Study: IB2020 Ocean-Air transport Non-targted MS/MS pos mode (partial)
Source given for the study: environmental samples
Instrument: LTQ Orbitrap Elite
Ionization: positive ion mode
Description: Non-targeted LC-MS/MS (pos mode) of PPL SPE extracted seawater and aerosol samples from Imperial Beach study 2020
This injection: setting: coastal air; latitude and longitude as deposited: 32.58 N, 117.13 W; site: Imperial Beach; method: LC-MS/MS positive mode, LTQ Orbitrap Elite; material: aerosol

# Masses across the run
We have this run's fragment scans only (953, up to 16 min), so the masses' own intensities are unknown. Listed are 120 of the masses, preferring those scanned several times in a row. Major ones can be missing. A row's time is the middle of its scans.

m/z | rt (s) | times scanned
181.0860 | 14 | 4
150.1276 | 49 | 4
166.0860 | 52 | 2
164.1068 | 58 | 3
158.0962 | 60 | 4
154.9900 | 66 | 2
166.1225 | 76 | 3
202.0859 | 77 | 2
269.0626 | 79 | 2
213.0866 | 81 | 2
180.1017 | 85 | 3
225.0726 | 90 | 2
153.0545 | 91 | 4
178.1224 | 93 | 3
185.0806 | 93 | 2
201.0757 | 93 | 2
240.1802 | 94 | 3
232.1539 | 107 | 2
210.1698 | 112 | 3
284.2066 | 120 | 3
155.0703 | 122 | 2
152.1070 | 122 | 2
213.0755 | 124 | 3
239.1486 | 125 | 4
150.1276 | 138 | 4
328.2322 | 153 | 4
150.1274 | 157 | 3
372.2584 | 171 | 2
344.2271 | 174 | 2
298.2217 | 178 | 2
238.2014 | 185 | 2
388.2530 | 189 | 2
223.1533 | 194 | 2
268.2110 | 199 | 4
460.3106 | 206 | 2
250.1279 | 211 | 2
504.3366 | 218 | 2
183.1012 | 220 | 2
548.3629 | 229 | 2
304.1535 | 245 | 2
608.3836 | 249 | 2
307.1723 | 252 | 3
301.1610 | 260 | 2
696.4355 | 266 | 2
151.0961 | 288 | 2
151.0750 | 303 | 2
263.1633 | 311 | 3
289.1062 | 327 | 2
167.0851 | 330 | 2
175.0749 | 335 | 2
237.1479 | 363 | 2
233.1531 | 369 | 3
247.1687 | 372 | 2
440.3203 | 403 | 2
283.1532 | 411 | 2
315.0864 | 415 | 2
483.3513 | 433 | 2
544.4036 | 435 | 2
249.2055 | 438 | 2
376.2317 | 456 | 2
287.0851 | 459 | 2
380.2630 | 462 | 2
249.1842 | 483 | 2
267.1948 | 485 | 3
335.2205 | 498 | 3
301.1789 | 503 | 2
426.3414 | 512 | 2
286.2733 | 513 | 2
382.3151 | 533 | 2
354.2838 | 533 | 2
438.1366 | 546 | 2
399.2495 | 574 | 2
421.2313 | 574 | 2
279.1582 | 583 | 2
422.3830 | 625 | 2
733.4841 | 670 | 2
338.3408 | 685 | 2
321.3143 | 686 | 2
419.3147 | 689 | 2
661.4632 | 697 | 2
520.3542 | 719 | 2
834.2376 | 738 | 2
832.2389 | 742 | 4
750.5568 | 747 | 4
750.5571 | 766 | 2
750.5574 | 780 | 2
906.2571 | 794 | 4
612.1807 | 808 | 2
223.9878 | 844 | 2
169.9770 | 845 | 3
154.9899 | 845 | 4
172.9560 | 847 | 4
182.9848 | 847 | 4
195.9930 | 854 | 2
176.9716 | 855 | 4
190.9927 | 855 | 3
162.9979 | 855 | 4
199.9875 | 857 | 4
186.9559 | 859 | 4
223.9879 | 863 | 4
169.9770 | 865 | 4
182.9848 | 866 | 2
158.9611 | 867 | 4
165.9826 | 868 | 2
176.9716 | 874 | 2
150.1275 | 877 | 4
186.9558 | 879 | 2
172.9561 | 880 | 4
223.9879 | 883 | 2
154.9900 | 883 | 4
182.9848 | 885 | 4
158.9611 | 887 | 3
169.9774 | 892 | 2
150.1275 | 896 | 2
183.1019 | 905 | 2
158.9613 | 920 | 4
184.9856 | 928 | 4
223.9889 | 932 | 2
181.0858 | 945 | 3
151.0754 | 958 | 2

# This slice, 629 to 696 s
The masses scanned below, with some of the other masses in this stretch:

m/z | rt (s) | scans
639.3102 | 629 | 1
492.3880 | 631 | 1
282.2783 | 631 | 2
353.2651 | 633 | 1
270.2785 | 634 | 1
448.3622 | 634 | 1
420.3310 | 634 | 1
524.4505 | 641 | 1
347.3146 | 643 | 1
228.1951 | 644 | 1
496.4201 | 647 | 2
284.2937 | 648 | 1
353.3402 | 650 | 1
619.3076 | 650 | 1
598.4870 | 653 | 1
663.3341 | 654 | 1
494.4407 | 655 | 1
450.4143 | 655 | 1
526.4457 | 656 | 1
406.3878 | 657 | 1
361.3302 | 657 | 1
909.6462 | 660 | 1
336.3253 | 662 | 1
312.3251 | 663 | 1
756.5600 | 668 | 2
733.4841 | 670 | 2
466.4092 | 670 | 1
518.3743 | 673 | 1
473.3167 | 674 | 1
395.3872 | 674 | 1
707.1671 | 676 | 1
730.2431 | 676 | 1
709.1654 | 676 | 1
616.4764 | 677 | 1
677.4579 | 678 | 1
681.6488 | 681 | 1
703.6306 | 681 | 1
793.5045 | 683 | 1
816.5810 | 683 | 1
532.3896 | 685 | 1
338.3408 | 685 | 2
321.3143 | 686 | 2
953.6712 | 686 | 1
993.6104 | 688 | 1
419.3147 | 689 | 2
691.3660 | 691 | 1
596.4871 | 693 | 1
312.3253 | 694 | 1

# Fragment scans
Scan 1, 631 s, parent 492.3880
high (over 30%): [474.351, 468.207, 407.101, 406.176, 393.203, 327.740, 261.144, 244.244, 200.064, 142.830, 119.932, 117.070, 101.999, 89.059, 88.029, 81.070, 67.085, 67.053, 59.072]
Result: Tentative composition C26H54NO7+. This ion alone may not settle the call.

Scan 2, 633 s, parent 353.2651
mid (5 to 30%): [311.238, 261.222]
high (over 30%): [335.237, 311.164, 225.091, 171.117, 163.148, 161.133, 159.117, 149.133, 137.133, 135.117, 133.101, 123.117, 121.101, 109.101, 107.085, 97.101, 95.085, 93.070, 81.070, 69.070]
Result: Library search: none. Formula: undetermined. Low-mass fragments fit 135.117 C10H15+, 133.101 C10H13+, 123.117 C9H15+, 121.101 C9H13+, 109.101 C8H13+, 107.085 C8H11+, 97.101 C7H13+, 95.085 C7H11+, 81.070 C6H9+.

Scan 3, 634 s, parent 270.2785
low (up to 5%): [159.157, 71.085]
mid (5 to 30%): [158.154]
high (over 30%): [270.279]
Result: Ion C17H36NO+, likely [M+H]+ of C17H35NO; structure open.
Annotated peaks: 71.085 = C5H11+; 158.154 = C9H20NO+; 270.279 = precursor

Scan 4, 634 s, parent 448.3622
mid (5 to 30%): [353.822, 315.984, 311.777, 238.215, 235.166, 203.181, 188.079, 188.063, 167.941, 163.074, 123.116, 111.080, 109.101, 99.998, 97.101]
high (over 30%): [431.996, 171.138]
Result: Tentative composition C24H50NO6+.
Annotated peaks: 97.101 = C7H13+; 109.101 = C8H13+; 111.080 = C7H11O+; 123.116 = C9H15+; 163.074 = C10H11O2+; 171.138 = C10H19O2+; 238.215 = C15H28NO+

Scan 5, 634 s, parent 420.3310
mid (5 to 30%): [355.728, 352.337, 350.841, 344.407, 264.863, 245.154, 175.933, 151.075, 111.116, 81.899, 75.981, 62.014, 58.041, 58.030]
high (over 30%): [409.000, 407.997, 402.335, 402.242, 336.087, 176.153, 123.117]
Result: The ion is C22H46NO6+. This scan alone may not settle the call.

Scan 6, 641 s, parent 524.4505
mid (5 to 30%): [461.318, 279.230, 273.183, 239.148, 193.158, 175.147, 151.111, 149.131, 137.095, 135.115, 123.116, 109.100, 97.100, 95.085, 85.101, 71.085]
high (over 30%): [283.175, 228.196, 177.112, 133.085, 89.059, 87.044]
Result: Tentative composition C28H62NO7+.
Annotated peaks: 71.085 = C5H11+; 85.101 = C6H13+; 87.044 = C4H7O2+; 95.085 = C7H11+; 97.100 = C7H13+; 109.100 = C8H13+; 123.116 = C9H15+; 137.095 = C9H13O+; 149.131 = C11H17+; 151.111 = C10H15O+; 175.147 = C13H19+; 193.158 = C13H21O+; 228.196 = C13H26NO2+; 239.148 = C10H23O6+; 283.175 = C12H27O7+

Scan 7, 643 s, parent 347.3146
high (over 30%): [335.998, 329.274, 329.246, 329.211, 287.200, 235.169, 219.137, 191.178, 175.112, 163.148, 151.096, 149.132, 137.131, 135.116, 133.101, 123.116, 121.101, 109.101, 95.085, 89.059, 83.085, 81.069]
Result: Ion C20H43O4+, likely [M+H]+ of C20H42O4; structure open.
Annotated peaks: 81.069 = C6H9+; 83.085 = C6H11+; 95.085 = C7H11+; 109.101 = C8H13+; 121.101 = C9H13+; 123.116 = C9H15+; 133.101 = C10H13+; 135.116 = C10H15+; 137.131 = C10H17+; 149.132 = C11H17+; 151.096 = C6H15O4+; 163.148 = C12H19+
Chance of each structure for C20H42O4 [M+H]+: 2-[2-(2-tetradecoxyethoxy)ethoxy]ethanol, CCCCCCCCCCCCCCOCCOCCOCCO (0.19); something else (0.81)

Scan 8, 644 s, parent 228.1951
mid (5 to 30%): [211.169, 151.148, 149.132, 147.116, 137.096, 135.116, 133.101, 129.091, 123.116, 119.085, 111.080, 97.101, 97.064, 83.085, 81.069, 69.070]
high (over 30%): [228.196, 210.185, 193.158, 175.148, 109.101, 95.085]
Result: The ion is C13H26NO2+.
Annotated peaks: 69.070 = C5H9+; 81.069 = C6H9+; 83.085 = C6H11+; 95.085 = C7H11+; 97.064 = C6H9O+; 97.101 = C7H13+; 109.101 = C8H13+; 111.080 = C7H11O+; 119.085 = C9H11+; 123.116 = C9H15+; 129.091 = C7H13O2+ (C6H13N lost); 133.101 = C10H13+; 135.116 = C10H15+; 147.116 = C11H15+; 149.132 = C11H17+; 151.148 = C11H19+ (C2H7NO2 lost); 175.148 = C13H19+ (2 H2O + NH3 lost); 193.158 = C13H21O+ (H2O + NH3 lost); 210.185 = C13H24NO+ (H2O lost); 211.169 = C13H23O2+ (NH3 lost); 228.196 = precursor

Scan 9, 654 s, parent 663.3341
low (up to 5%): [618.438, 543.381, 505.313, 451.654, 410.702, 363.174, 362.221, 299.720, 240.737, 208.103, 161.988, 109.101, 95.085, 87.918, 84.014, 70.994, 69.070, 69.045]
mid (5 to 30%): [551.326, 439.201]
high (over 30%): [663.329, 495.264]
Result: Tentative composition C31H47N6O10+. This spectrum alone may not be enough to confirm it.
Annotated peaks: 69.045 = C3H5N2+; 69.070 = C5H9+; 95.085 = C7H11+; 109.101 = C8H13+; 208.103 = C5H14N5O4+; 362.221 = C23H28N3O+; 363.174 = C15H27N2O8+; 495.264 = C20H39N4O10+; 663.329 = precursor
Chance of each structure for C31H46N6O10 [M+H]+: CC(NC(=O)C1CCCN1C(=O)C(NC(=O)C(Cc1ccccc1)NC(=O)C(N)CCC(=O)O)C(C)O)C(=O)NC(C(=O)O)C(C)C (in silico) (0.12); something else (0.88)

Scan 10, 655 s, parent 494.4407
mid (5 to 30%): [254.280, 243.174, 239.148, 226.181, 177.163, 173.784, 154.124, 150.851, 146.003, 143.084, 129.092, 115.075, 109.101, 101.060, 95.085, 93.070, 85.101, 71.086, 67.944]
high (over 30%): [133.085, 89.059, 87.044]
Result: Ion C27H60NO6+, likely [M+NH4]+ of C27H56O6; structure open. Likely class: Organooxygen compounds. This scan alone may not settle the call.
Annotated peaks: 71.086 = C5H11+; 85.101 = C6H13+; 87.044 = C4H7O2+; 93.070 = C7H9+; 95.085 = C7H11+; 101.060 = C5H9O2+; 109.101 = C8H13+; 115.075 = C6H11O2+; 129.092 = C7H13O2+; 177.163 = C13H21+; 239.148 = C10H23O6+

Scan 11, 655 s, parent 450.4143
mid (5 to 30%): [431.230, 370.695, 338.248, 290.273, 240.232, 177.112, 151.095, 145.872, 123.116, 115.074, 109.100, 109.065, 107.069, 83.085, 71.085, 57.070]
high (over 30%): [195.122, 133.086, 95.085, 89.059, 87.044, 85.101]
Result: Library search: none. Formula: undetermined. Low-mass fragments fit 133.086 C6H13O3+, 109.100 C8H13+, 89.059 C4H9O2+, 87.044 C4H7O2+, 85.101 C6H13+, 83.085 C6H11+, 71.085 C5H11+, 57.070 C4H9+.

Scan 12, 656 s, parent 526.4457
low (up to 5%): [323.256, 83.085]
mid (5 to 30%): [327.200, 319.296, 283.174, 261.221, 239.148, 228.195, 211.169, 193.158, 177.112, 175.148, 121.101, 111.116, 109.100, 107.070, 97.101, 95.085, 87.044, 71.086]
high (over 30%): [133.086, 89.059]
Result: Tentative composition C31H60NO5+. This spectrum alone may not be enough to confirm it.
Annotated peaks: 71.086 = C5H11+; 83.085 = C6H11+; 87.044 = C4H7O2+; 95.085 = C7H11+; 97.101 = C7H13+; 107.070 = C4H11O3+; 109.100 = C8H13+; 111.116 = C8H15+; 121.101 = C9H13+; 175.148 = C13H19+; 193.158 = C13H21O+; 211.169 = C13H23O2+; 228.195 = C13H26NO2+; 261.221 = C18H29O+

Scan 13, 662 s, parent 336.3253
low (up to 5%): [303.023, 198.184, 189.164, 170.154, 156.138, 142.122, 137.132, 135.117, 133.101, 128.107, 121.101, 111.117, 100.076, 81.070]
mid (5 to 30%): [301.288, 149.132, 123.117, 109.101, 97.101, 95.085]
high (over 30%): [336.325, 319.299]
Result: A weak lead: FA 22:2 amide, C22H41NO, [M+H]+.
Annotated peaks: 81.070 = C6H9+; 95.085 = C7H11+; 97.101 = C7H13+; 100.076 = C5H10NO+; 109.101 = C8H13+; 111.117 = C8H15+; 121.101 = C9H13+; 123.117 = C9H15+; 128.107 = C7H14NO+; 133.101 = C10H13+; 135.117 = C10H15+; 137.132 = C10H17+; 142.122 = C8H16NO+; 149.132 = C11H17+; 156.138 = C9H18NO+; 170.154 = C10H20NO+; 198.184 = C12H24NO+; 301.288 = C22H37+ (H2O + NH3 lost); 319.299 = C22H39O+ (NH3 lost); 336.325 = precursor

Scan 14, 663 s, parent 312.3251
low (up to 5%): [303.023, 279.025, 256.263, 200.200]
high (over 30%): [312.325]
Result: Ion C20H42NO+, likely [M+H]+ of C20H41NO; structure open.
Annotated peaks: 200.200 = C12H26NO+; 256.263 = C16H34NO+ (C4H8 lost); 312.325 = precursor

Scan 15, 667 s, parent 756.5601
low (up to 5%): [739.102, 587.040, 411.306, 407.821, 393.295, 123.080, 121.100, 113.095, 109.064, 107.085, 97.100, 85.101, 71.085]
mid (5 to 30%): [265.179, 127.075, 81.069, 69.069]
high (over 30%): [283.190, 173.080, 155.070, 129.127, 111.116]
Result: Tentative composition C42H78NO10+.
Annotated peaks: 69.069 = C5H9+; 71.085 = C5H11+; 81.069 = C6H9+; 109.064 = C7H9O+; 111.116 = C8H15+; 113.095 = C7H13O+; 127.075 = C7H11O2+; 129.127 = C8H17O+; 155.070 = C8H11O3+; 173.080 = C8H13O4+; 265.179 = C16H25O3+; 283.190 = C16H27O4+

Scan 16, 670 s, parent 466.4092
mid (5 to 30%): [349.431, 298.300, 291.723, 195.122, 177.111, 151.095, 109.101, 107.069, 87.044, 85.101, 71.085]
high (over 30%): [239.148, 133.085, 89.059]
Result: Tentatively CCCCCCCCCCCCCCCOCCOCCOCCOCCOCCO or a related isomer (C25H52O6, [M+NH4]+).
Annotated peaks: 71.085 = C5H11+; 85.101 = C6H13+; 87.044 = C4H7O2+; 107.069 = C4H11O3+; 109.101 = C8H13+; 151.095 = C6H15O4+; 195.122 = C8H19O5+; 239.148 = C10H23O6+

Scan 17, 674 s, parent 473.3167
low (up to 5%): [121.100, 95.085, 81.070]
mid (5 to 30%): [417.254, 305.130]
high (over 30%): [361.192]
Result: Tentative composition C29H46O3P+. Likely class: Benzene and substituted derivatives.
Annotated peaks: 305.130 = C17H22O3P+; 361.192 = C21H30O3P+; 417.254 = C25H38O3P+ (C4H8 lost)

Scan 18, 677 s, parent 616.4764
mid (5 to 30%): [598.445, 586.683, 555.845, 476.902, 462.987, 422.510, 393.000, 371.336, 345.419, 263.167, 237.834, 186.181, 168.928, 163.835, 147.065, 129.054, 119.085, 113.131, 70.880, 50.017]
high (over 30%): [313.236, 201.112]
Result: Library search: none. Formula: undetermined. Low-mass fragments fit 147.065 C6H11O4+, 129.054 C6H9O3+, 119.085 C9H11+.

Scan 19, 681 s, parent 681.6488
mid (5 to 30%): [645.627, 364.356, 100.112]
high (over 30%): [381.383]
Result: Tentatively CCCCCCC(O)CCCCCCCCCCC(=O)NCCCCCCNC(=O)CCCCCCCCCCC(O)CCCCCC or a related isomer (C42H84N2O4, [M+H]+). Likely class: Fatty Acyls.
Annotated peaks: 100.112 = C6H14N+; 364.356 = C24H46NO+; 381.383 = C24H49N2O+; 645.627 = C42H81N2O2+ (2 H2O lost)

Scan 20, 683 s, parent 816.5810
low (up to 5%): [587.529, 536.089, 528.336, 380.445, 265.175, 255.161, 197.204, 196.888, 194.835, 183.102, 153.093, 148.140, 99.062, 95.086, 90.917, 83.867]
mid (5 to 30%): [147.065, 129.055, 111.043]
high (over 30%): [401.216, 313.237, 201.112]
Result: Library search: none. Formula: undetermined. Low-mass fragments fit 147.065 C6H11O4+, 129.055 C6H9O3+, 111.043 C6H7O2+.

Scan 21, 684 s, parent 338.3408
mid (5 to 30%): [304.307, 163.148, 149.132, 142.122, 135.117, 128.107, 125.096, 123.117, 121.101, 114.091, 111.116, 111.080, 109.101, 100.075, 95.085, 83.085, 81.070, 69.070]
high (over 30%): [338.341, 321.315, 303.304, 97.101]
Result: FA 22:1 amide, C22H43NO, [M+H]+ (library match).
Annotated peaks: 81.070 = C6H9+; 83.085 = C6H11+; 95.085 = C7H11+; 97.101 = C7H13+; 100.075 = C5H10NO+; 109.101 = C8H13+; 111.080 = C7H11O+; 111.116 = C8H15+; 114.091 = C6H12NO+; 121.101 = C9H13+; 123.117 = C9H15+; 125.096 = C8H13O+; 128.107 = C7H14NO+; 135.117 = C10H15+; 142.122 = C8H16NO+; 149.132 = C11H17+; 163.148 = C12H19+; 303.304 = C22H39+ (H2O + NH3 lost); 321.315 = C22H41O+ (NH3 lost); 338.341 = precursor

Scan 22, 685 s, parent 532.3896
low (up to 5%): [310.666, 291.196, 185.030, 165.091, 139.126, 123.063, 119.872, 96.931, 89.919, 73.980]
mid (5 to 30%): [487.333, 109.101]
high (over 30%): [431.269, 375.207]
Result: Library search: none. Ranked ion formulas (unconfirmed): C32H55NO3P+ 0.15. Low-mass fragments fit 109.101 C8H13+.

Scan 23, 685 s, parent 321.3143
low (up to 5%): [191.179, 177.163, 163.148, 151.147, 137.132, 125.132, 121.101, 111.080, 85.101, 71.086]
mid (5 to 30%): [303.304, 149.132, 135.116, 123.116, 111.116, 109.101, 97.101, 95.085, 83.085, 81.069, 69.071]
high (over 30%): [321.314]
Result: Comes out with scan 21, and together they fit one molecule, C22H43NO, as [M+H]+ there and [M+H-NH3]+ here. That would make the ion C22H41O+.
Annotated peaks: 69.071 = C5H9+; 71.086 = C5H11+; 81.069 = C6H9+; 83.085 = C6H11+; 85.101 = C6H13+; 95.085 = C7H11+; 97.101 = C7H13+; 109.101 = C8H13+; 111.080 = C7H11O+; 111.116 = C8H15+; 121.101 = C9H13+; 123.116 = C9H15+; 125.132 = C9H17+; 135.116 = C10H15+; 137.132 = C10H17+; 149.132 = C11H17+; 151.147 = C11H19+; 163.148 = C12H19+; 177.163 = C13H21+; 191.179 = C14H23+; 303.304 = C22H39+ (H2O lost); 321.314 = precursor

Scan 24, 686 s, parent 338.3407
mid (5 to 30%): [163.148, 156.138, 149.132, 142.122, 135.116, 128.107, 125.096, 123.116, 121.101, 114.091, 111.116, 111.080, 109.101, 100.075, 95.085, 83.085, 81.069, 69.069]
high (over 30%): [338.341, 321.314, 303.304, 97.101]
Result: FA 22:1 amide, C22H43NO, [M+H]+ (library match). Belongs to fatty acid amide.
Annotated peaks: 81.069 = C6H9+; 83.085 = C6H11+; 95.085 = C7H11+; 97.101 = C7H13+; 100.075 = C5H10NO+; 109.101 = C8H13+; 111.080 = C7H11O+; 111.116 = C8H15+; 114.091 = C6H12NO+; 121.101 = C9H13+; 123.116 = C9H15+; 125.096 = C8H13O+; 128.107 = C7H14NO+; 135.116 = C10H15+; 142.122 = C8H16NO+; 149.132 = C11H17+; 156.138 = C9H18NO+; 163.148 = C12H19+; 303.304 = C22H39+ (H2O + NH3 lost); 321.314 = C22H41O+ (NH3 lost); 338.341 = precursor

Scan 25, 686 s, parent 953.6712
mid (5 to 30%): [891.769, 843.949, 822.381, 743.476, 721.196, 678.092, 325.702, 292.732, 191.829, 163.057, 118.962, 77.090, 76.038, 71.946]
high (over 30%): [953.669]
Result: Tentative composition C48H98NaO16+. This ion alone may not settle the call.

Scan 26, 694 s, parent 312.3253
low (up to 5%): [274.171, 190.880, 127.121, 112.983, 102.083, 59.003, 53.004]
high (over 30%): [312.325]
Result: The ion is C20H42NO+. This scan alone may not settle the call.

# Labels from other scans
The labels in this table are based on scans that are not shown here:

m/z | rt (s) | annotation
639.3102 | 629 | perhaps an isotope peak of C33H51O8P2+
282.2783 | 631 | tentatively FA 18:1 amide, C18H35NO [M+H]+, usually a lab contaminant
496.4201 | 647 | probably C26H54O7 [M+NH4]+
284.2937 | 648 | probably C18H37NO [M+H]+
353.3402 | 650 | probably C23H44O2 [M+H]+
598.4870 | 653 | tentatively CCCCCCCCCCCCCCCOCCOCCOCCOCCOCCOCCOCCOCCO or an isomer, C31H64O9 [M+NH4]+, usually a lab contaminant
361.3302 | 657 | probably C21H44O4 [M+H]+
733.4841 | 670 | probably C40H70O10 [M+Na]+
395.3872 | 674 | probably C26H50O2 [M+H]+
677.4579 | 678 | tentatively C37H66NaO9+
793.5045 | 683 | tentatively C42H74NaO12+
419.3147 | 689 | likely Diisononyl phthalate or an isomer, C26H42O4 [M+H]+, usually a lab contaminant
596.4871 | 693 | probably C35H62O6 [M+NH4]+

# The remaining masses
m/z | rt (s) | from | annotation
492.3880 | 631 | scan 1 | tentatively C26H54NO7+
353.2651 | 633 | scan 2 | unassigned
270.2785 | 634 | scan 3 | probably C17H35NO [M+H]+
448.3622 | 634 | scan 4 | tentatively C24H50NO6+
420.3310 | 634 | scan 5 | probably C22H46NO6+
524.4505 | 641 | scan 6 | tentatively C28H62NO7+
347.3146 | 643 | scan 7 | probably C20H42O4 [M+H]+
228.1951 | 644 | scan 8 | C13H26NO2+
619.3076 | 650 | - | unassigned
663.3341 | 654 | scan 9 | tentatively C31H47N6O10+
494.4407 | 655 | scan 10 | probably C27H56O6 [M+NH4]+
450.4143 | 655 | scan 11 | unassigned
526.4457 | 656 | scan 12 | tentatively C31H60NO5+
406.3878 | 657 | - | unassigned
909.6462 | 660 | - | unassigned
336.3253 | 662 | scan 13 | tentatively FA 22:2 amide, C22H41NO [M+H]+, usually a lab contaminant
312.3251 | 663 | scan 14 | probably C20H41NO [M+H]+
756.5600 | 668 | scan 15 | tentatively C42H78NO10+
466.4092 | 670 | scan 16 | tentatively CCCCCCCCCCCCCCCOCCOCCOCCOCCOCCO or an isomer, C25H52O6 [M+NH4]+, usually a lab contaminant
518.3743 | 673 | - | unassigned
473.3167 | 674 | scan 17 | tentatively C29H46O3P+
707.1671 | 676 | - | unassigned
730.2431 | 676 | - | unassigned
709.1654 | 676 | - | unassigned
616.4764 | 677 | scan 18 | unassigned
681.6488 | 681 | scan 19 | tentatively CCCCCCC(O)CCCCCCCCCCC(=O)NCCCCCCNC(=O)CCCCCCCCCCC(O)CCCCCC or an isomer, C42H84N2O4 [M+H]+, usually a lab contaminant
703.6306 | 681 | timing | probably [M+Na]+ of the molecule that gives 681.6488 (C42H84N2O4), usually a lab contaminant
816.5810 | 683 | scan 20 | unassigned
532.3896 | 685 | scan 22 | unassigned
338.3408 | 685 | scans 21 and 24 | putatively FA 22:1 amide, C22H43NO [M+H]+, usually a lab contaminant
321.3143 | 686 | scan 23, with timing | probably [M+H-NH3]+ of the molecule that gives 338.3408 (putatively FA 22:1 amide), usually a lab contaminant
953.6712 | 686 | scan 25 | tentatively C48H98NaO16+
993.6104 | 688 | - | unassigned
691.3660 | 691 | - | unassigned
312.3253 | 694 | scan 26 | probably C20H42NO+

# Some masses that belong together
- At 681 s, 2 masses probably come from one molecule, tentatively CCCCCCC(O)CCCCCCCCCCC(=O)NCCCCCCNC(=O)CCCCCCCCCCC(O)CCCCCC or an isomer (C42H84N2O4), usually a lab contaminant: 681.6488 [M+H]+ and 703.6306 [M+Na]+.
- At 685 s, 2 masses probably come from one molecule, putatively FA 22:1 amide (C22H43NO), usually a lab contaminant: 338.3408 [M+H]+ and 321.3143 [M+H-NH3]+.